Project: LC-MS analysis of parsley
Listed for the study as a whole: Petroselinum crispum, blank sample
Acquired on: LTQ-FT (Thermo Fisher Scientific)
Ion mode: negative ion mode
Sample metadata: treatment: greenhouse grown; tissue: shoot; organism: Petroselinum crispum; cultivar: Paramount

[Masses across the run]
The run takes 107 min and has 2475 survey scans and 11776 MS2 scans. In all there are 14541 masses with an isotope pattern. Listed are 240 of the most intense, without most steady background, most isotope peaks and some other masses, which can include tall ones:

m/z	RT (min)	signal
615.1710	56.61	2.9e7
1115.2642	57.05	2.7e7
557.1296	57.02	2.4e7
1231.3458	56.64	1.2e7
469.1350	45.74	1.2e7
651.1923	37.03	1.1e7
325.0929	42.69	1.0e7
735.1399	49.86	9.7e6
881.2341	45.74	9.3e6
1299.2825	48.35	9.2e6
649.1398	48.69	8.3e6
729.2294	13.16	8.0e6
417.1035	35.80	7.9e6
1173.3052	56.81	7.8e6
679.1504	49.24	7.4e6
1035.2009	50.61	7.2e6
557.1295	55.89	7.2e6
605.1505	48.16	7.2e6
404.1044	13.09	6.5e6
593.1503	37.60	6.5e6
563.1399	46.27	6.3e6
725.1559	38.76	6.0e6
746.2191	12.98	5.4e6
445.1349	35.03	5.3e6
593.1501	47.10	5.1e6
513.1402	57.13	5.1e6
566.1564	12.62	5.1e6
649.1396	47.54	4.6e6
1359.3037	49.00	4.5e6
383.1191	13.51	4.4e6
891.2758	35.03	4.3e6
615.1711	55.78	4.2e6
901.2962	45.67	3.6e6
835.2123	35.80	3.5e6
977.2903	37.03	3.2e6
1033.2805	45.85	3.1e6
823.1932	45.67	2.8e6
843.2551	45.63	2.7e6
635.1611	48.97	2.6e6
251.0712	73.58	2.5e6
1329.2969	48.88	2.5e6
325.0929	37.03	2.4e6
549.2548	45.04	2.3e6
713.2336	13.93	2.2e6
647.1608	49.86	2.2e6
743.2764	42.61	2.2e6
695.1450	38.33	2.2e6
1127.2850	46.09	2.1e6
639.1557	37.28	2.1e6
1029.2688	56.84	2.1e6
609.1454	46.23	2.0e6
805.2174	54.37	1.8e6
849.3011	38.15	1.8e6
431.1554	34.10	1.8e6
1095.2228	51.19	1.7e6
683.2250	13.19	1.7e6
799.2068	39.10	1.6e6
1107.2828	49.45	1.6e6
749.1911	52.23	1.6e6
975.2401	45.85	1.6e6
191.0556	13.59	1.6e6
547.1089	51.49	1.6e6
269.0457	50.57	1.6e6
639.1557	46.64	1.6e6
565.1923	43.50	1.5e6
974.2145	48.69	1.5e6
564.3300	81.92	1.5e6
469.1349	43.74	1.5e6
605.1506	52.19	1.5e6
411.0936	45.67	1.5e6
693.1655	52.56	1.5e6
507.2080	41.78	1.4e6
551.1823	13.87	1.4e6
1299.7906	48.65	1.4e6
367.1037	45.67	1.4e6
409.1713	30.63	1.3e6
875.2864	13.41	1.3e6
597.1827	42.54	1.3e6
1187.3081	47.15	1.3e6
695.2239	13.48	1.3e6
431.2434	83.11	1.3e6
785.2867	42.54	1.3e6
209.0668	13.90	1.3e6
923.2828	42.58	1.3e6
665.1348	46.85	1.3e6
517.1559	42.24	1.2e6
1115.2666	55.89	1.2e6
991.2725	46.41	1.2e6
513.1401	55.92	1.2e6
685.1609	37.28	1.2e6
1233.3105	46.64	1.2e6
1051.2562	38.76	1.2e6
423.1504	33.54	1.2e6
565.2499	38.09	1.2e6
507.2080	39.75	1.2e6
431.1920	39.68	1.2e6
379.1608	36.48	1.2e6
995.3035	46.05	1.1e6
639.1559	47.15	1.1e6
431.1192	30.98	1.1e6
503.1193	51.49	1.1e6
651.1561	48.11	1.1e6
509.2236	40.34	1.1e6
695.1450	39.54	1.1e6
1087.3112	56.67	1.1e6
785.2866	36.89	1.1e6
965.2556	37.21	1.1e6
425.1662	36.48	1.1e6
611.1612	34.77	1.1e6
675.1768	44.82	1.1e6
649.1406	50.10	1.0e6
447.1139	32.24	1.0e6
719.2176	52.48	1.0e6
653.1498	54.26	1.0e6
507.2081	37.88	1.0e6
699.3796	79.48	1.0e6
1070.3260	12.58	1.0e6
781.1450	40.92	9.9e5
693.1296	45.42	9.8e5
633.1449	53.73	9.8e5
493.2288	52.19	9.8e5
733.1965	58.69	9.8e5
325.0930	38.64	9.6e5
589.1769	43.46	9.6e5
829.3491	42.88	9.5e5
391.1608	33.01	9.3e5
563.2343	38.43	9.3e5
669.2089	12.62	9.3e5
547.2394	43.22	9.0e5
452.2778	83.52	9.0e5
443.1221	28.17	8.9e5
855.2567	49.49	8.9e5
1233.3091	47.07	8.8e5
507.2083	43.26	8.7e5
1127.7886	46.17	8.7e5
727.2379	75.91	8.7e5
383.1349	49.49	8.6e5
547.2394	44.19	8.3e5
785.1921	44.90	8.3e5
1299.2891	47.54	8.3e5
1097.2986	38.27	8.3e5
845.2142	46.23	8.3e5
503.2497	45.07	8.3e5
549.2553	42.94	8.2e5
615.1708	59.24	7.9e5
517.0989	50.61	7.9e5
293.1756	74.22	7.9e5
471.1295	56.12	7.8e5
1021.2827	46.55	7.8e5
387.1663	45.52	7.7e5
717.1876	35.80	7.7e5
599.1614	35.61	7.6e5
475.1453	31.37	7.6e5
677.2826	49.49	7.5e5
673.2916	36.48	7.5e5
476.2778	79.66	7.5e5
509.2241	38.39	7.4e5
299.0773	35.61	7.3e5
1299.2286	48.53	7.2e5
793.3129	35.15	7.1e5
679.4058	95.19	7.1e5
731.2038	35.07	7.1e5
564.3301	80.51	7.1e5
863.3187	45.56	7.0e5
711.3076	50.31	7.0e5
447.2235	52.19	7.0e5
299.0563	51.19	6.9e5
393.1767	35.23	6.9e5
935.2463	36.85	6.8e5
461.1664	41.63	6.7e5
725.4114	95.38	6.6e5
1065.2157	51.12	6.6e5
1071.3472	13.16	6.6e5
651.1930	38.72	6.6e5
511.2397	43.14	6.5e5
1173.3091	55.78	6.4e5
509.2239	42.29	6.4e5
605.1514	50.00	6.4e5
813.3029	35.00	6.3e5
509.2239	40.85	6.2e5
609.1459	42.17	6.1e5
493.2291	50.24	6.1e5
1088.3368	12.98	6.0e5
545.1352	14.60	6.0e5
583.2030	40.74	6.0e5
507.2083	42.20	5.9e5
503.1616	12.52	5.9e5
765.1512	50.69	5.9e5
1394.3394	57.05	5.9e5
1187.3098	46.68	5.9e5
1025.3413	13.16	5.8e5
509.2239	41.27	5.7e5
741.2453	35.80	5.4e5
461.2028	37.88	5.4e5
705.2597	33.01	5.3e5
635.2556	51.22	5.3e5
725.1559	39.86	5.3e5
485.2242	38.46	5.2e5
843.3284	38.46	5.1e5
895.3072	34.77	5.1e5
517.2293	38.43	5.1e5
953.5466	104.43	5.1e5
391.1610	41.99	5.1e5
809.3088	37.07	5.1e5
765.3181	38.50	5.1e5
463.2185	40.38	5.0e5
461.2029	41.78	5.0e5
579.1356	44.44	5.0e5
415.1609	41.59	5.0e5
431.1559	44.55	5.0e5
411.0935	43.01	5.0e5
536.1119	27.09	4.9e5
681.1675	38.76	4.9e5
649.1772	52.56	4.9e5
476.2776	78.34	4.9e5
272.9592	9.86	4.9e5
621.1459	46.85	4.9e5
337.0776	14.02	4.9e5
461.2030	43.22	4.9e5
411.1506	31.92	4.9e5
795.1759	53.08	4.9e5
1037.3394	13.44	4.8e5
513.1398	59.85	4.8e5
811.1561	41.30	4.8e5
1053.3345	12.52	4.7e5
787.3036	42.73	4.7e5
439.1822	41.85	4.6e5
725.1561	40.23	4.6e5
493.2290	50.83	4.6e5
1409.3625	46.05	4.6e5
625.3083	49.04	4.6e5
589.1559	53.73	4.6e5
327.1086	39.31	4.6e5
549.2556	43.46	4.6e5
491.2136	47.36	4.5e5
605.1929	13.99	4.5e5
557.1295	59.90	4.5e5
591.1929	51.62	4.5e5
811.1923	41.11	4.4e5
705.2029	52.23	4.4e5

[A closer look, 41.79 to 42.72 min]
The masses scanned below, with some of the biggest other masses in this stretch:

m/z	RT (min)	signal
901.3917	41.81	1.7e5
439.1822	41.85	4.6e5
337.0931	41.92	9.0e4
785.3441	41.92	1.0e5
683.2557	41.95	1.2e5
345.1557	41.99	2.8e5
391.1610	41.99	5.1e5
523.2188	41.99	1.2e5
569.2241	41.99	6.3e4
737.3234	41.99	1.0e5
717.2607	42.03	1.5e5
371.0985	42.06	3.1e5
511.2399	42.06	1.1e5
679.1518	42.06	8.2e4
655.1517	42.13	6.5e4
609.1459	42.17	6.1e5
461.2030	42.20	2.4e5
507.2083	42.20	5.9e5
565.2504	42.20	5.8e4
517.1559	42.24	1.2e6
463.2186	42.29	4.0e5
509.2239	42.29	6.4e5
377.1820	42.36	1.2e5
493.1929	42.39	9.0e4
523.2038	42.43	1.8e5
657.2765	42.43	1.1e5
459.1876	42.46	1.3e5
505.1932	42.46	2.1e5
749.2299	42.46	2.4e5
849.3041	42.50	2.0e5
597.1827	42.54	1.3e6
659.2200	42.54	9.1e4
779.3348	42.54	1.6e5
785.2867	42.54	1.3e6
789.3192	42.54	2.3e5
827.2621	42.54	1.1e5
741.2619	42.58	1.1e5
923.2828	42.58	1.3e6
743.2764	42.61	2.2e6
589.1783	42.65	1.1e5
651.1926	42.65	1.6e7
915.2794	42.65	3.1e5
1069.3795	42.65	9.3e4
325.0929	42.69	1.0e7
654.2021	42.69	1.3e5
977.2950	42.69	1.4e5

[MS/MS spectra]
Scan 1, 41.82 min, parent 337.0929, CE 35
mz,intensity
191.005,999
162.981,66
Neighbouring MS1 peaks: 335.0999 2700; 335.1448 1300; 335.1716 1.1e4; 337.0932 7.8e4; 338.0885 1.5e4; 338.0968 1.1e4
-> Best ion formula, uncertain: C16H17O8-. A better scan would help confirm this. Some main peaks are unassigned, so the spectrum may be mixed.

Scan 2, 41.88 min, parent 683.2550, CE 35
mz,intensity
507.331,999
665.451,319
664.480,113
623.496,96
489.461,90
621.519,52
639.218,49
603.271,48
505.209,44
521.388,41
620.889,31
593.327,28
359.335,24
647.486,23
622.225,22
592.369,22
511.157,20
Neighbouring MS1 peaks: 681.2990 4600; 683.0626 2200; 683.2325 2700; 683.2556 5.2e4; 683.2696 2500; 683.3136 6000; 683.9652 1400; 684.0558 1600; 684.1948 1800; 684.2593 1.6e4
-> Best ion formula, uncertain: C32H43O16-. Some main peaks are unassigned, so the spectrum may be mixed.

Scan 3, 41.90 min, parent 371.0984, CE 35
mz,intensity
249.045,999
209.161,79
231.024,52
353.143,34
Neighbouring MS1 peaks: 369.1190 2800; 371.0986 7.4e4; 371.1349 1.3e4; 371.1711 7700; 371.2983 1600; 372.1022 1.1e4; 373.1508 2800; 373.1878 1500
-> Best ion formula, uncertain: C16H19O10-. This ion alone may not settle the call. Some main peaks are unassigned, so the spectrum may be mixed.

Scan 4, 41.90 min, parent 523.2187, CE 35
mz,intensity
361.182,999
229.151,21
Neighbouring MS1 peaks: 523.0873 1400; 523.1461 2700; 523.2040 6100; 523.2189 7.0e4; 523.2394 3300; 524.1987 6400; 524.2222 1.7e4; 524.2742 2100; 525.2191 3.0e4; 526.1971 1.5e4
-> Best ion formula, uncertain: C26H35O11-. A better scan would help confirm this.
Assigned peaks: 361.182 = C24H25O3-

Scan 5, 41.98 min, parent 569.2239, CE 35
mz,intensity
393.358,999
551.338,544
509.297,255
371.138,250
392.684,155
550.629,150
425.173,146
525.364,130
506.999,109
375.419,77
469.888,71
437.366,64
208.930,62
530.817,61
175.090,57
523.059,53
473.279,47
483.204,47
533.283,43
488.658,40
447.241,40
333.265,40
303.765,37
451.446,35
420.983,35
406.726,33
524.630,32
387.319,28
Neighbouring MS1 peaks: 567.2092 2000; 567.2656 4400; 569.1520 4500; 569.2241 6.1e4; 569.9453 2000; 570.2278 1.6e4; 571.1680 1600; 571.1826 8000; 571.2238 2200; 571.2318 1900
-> Best ion formula, uncertain: C27H37O13-. This ion alone may not settle the call. Some main peaks are unassigned, so the spectrum may be mixed.

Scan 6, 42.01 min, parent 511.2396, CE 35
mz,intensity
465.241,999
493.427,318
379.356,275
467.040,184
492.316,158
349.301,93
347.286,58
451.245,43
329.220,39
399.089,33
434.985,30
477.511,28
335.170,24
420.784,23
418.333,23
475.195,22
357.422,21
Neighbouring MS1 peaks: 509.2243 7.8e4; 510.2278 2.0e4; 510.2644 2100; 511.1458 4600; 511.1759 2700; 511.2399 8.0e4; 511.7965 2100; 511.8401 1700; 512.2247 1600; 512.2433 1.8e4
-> Best ion formula, uncertain: C22H39O13-.

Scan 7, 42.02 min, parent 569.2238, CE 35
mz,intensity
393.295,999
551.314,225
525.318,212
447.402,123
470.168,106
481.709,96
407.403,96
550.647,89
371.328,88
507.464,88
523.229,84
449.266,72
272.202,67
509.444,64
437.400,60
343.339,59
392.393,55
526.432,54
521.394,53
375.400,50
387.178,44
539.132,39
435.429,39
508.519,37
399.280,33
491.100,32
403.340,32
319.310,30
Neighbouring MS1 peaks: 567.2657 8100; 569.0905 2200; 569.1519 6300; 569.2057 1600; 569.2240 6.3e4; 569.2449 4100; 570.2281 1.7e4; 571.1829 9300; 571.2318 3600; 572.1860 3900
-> Best ion formula, uncertain: C27H37O13-. This ion alone may not settle the call. Some main peaks are unassigned, so the spectrum may be mixed.

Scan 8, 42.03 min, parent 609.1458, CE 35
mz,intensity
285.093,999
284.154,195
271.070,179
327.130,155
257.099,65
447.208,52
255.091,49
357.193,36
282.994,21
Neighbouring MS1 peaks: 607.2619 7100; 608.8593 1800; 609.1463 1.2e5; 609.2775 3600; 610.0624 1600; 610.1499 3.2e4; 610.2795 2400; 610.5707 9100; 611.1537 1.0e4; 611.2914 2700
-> Best ion formula, uncertain: C27H29O16-. A better scan would help confirm this.
Assigned peaks: 285.093 = C20H13O2-

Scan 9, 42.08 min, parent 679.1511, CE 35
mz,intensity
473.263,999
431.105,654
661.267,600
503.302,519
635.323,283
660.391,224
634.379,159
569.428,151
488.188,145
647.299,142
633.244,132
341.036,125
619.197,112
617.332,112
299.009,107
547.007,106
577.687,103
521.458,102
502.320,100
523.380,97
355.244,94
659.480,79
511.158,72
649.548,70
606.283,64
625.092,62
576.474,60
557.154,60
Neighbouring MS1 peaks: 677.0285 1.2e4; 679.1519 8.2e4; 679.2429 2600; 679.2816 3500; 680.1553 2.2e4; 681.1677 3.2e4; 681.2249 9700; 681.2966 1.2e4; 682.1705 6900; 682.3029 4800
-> Best ion formula, uncertain: C30H31O18-. Some main peaks are unassigned, so the spectrum may be mixed.

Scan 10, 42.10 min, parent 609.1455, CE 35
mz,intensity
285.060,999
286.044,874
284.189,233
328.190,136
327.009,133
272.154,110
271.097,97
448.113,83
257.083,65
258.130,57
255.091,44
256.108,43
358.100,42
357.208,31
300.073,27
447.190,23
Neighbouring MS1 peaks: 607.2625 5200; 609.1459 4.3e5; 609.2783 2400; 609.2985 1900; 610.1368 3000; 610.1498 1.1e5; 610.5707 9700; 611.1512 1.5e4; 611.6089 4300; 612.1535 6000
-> Ion formula C27H29O16-; adduct and structure open. A better scan would help confirm this.

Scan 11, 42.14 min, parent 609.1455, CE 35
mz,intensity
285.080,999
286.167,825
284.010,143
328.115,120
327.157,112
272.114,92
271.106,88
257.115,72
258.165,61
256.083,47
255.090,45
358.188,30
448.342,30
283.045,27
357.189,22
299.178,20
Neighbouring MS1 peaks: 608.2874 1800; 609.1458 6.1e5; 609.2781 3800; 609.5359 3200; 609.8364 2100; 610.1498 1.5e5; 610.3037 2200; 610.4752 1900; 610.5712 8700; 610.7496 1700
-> Best ion formula, uncertain: C27H29O16-. A better scan would help confirm this.

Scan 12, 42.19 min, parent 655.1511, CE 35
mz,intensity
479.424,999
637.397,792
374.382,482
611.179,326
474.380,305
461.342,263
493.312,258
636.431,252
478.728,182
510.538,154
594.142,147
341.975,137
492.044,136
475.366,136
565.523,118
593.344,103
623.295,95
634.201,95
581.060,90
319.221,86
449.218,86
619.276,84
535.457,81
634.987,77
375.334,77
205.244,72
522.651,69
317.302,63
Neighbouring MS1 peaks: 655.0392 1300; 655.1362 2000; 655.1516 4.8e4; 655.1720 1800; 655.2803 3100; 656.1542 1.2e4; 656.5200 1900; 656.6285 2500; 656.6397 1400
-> Best ion formula, uncertain: C28H31O18-. Some main peaks are unassigned, so the spectrum may be mixed.

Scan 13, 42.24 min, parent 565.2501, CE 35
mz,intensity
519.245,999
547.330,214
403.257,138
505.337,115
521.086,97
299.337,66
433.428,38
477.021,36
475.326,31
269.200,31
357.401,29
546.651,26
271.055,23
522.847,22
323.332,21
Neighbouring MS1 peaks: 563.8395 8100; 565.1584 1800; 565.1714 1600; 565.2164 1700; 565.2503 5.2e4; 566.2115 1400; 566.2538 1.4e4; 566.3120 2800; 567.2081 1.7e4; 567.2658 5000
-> Best ion formula, uncertain: C25H41O14-.
Assigned peaks: 519.245 = C24H39O12-

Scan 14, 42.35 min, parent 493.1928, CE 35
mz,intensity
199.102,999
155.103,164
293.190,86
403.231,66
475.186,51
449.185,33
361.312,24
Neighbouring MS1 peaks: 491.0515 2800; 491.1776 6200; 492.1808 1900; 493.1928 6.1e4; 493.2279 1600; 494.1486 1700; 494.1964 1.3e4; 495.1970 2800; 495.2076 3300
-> Best ion formula, uncertain: C21H33O13-. Some main peaks are unassigned, so the spectrum may be mixed.

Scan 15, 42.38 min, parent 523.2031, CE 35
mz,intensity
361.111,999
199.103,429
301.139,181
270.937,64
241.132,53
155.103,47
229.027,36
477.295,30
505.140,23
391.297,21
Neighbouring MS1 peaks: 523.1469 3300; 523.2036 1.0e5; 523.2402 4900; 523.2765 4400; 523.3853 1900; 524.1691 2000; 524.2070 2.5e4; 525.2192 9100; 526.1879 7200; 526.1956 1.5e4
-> Best ion formula, uncertain: C22H35O14-. This ion alone may not settle the call.

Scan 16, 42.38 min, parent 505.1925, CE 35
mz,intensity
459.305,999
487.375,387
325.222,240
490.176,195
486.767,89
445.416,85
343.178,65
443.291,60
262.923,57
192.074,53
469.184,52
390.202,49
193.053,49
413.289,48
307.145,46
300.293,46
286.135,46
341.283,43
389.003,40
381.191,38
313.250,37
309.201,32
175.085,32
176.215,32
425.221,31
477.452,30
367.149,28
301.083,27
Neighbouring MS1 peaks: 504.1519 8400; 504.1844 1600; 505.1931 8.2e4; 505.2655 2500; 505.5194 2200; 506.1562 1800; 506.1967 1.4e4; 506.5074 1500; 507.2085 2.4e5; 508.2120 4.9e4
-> Best ion formula, uncertain: C22H33O13-. A better scan would help confirm this. Some main peaks are unassigned, so the spectrum may be mixed.

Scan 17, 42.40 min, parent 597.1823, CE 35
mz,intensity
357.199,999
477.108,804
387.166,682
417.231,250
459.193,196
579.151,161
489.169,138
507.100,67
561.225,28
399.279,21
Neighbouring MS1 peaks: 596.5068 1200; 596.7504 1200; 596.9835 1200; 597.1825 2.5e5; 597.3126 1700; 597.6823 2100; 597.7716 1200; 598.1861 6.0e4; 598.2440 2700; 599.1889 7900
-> Best ion formula, uncertain: C27H33O15-. A better scan would help confirm this.

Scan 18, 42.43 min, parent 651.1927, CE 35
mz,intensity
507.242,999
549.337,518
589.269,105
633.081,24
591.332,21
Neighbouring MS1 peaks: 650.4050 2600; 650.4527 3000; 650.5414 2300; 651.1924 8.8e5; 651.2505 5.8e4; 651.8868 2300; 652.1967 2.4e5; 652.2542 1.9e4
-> Best ion formula, uncertain: C30H35O16-. A better scan would help confirm this. Some main peaks are unassigned, so the spectrum may be mixed.

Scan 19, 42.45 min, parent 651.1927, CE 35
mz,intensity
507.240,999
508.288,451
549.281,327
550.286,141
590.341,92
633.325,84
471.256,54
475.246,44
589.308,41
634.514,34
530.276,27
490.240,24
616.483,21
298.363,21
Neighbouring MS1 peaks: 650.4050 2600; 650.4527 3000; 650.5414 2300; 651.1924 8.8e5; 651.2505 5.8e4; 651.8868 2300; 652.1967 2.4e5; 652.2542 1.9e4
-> Best ion formula, uncertain: C30H35O16-. A better scan would help confirm this. Some main peaks are unassigned, so the spectrum may be mixed.

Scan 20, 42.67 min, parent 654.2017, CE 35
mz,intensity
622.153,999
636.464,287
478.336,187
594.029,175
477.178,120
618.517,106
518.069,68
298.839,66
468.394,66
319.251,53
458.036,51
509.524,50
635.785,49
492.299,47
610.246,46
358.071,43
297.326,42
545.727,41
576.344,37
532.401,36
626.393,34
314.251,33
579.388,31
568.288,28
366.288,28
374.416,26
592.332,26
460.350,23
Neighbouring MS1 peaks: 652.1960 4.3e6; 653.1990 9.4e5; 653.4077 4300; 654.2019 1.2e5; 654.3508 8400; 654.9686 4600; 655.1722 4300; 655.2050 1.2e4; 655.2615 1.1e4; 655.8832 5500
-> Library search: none. Candidate ion formulas, none certain: C29H36NO16-, score 0.12.

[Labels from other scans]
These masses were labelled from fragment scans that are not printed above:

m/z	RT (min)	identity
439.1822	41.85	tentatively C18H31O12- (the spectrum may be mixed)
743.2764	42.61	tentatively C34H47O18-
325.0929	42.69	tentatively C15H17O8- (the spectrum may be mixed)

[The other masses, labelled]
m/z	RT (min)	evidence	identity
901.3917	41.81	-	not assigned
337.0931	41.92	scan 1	tentatively C16H17O8- (the spectrum may be mixed)
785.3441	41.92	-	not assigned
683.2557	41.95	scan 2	tentatively C32H43O16- (the spectrum may be mixed)
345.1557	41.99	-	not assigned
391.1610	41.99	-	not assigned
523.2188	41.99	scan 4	tentatively C26H35O11-
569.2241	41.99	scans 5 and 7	tentatively C27H37O13- (the spectrum may be mixed)
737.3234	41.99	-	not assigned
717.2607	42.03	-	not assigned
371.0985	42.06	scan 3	tentatively C16H19O10- (the spectrum may be mixed)
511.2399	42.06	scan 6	tentatively C22H39O13-
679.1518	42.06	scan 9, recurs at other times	tentatively C30H31O18- (the spectrum may be mixed) (perhaps background, or a peak's tail)
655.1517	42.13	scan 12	tentatively C28H31O18- (the spectrum may be mixed)
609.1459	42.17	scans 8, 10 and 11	tentatively C27H29O16-
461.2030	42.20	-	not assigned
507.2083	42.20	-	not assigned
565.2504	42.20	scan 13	tentatively C25H41O14-
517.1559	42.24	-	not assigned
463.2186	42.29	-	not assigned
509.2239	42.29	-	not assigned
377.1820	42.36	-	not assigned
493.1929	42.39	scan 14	tentatively C21H33O13- (the spectrum may be mixed)
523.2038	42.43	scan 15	tentatively C22H35O14-
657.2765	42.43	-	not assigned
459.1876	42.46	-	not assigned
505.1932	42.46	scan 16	tentatively C22H33O13- (the spectrum may be mixed)
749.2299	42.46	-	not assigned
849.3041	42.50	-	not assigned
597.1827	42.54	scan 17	tentatively C27H33O15-
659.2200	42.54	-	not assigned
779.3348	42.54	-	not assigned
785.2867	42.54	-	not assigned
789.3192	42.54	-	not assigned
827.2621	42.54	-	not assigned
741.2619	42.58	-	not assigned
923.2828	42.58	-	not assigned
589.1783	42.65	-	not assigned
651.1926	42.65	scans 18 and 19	tentatively C30H35O16- (the spectrum may be mixed)
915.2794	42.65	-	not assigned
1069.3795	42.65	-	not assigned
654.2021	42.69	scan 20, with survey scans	probably an isotope peak of 651.1926
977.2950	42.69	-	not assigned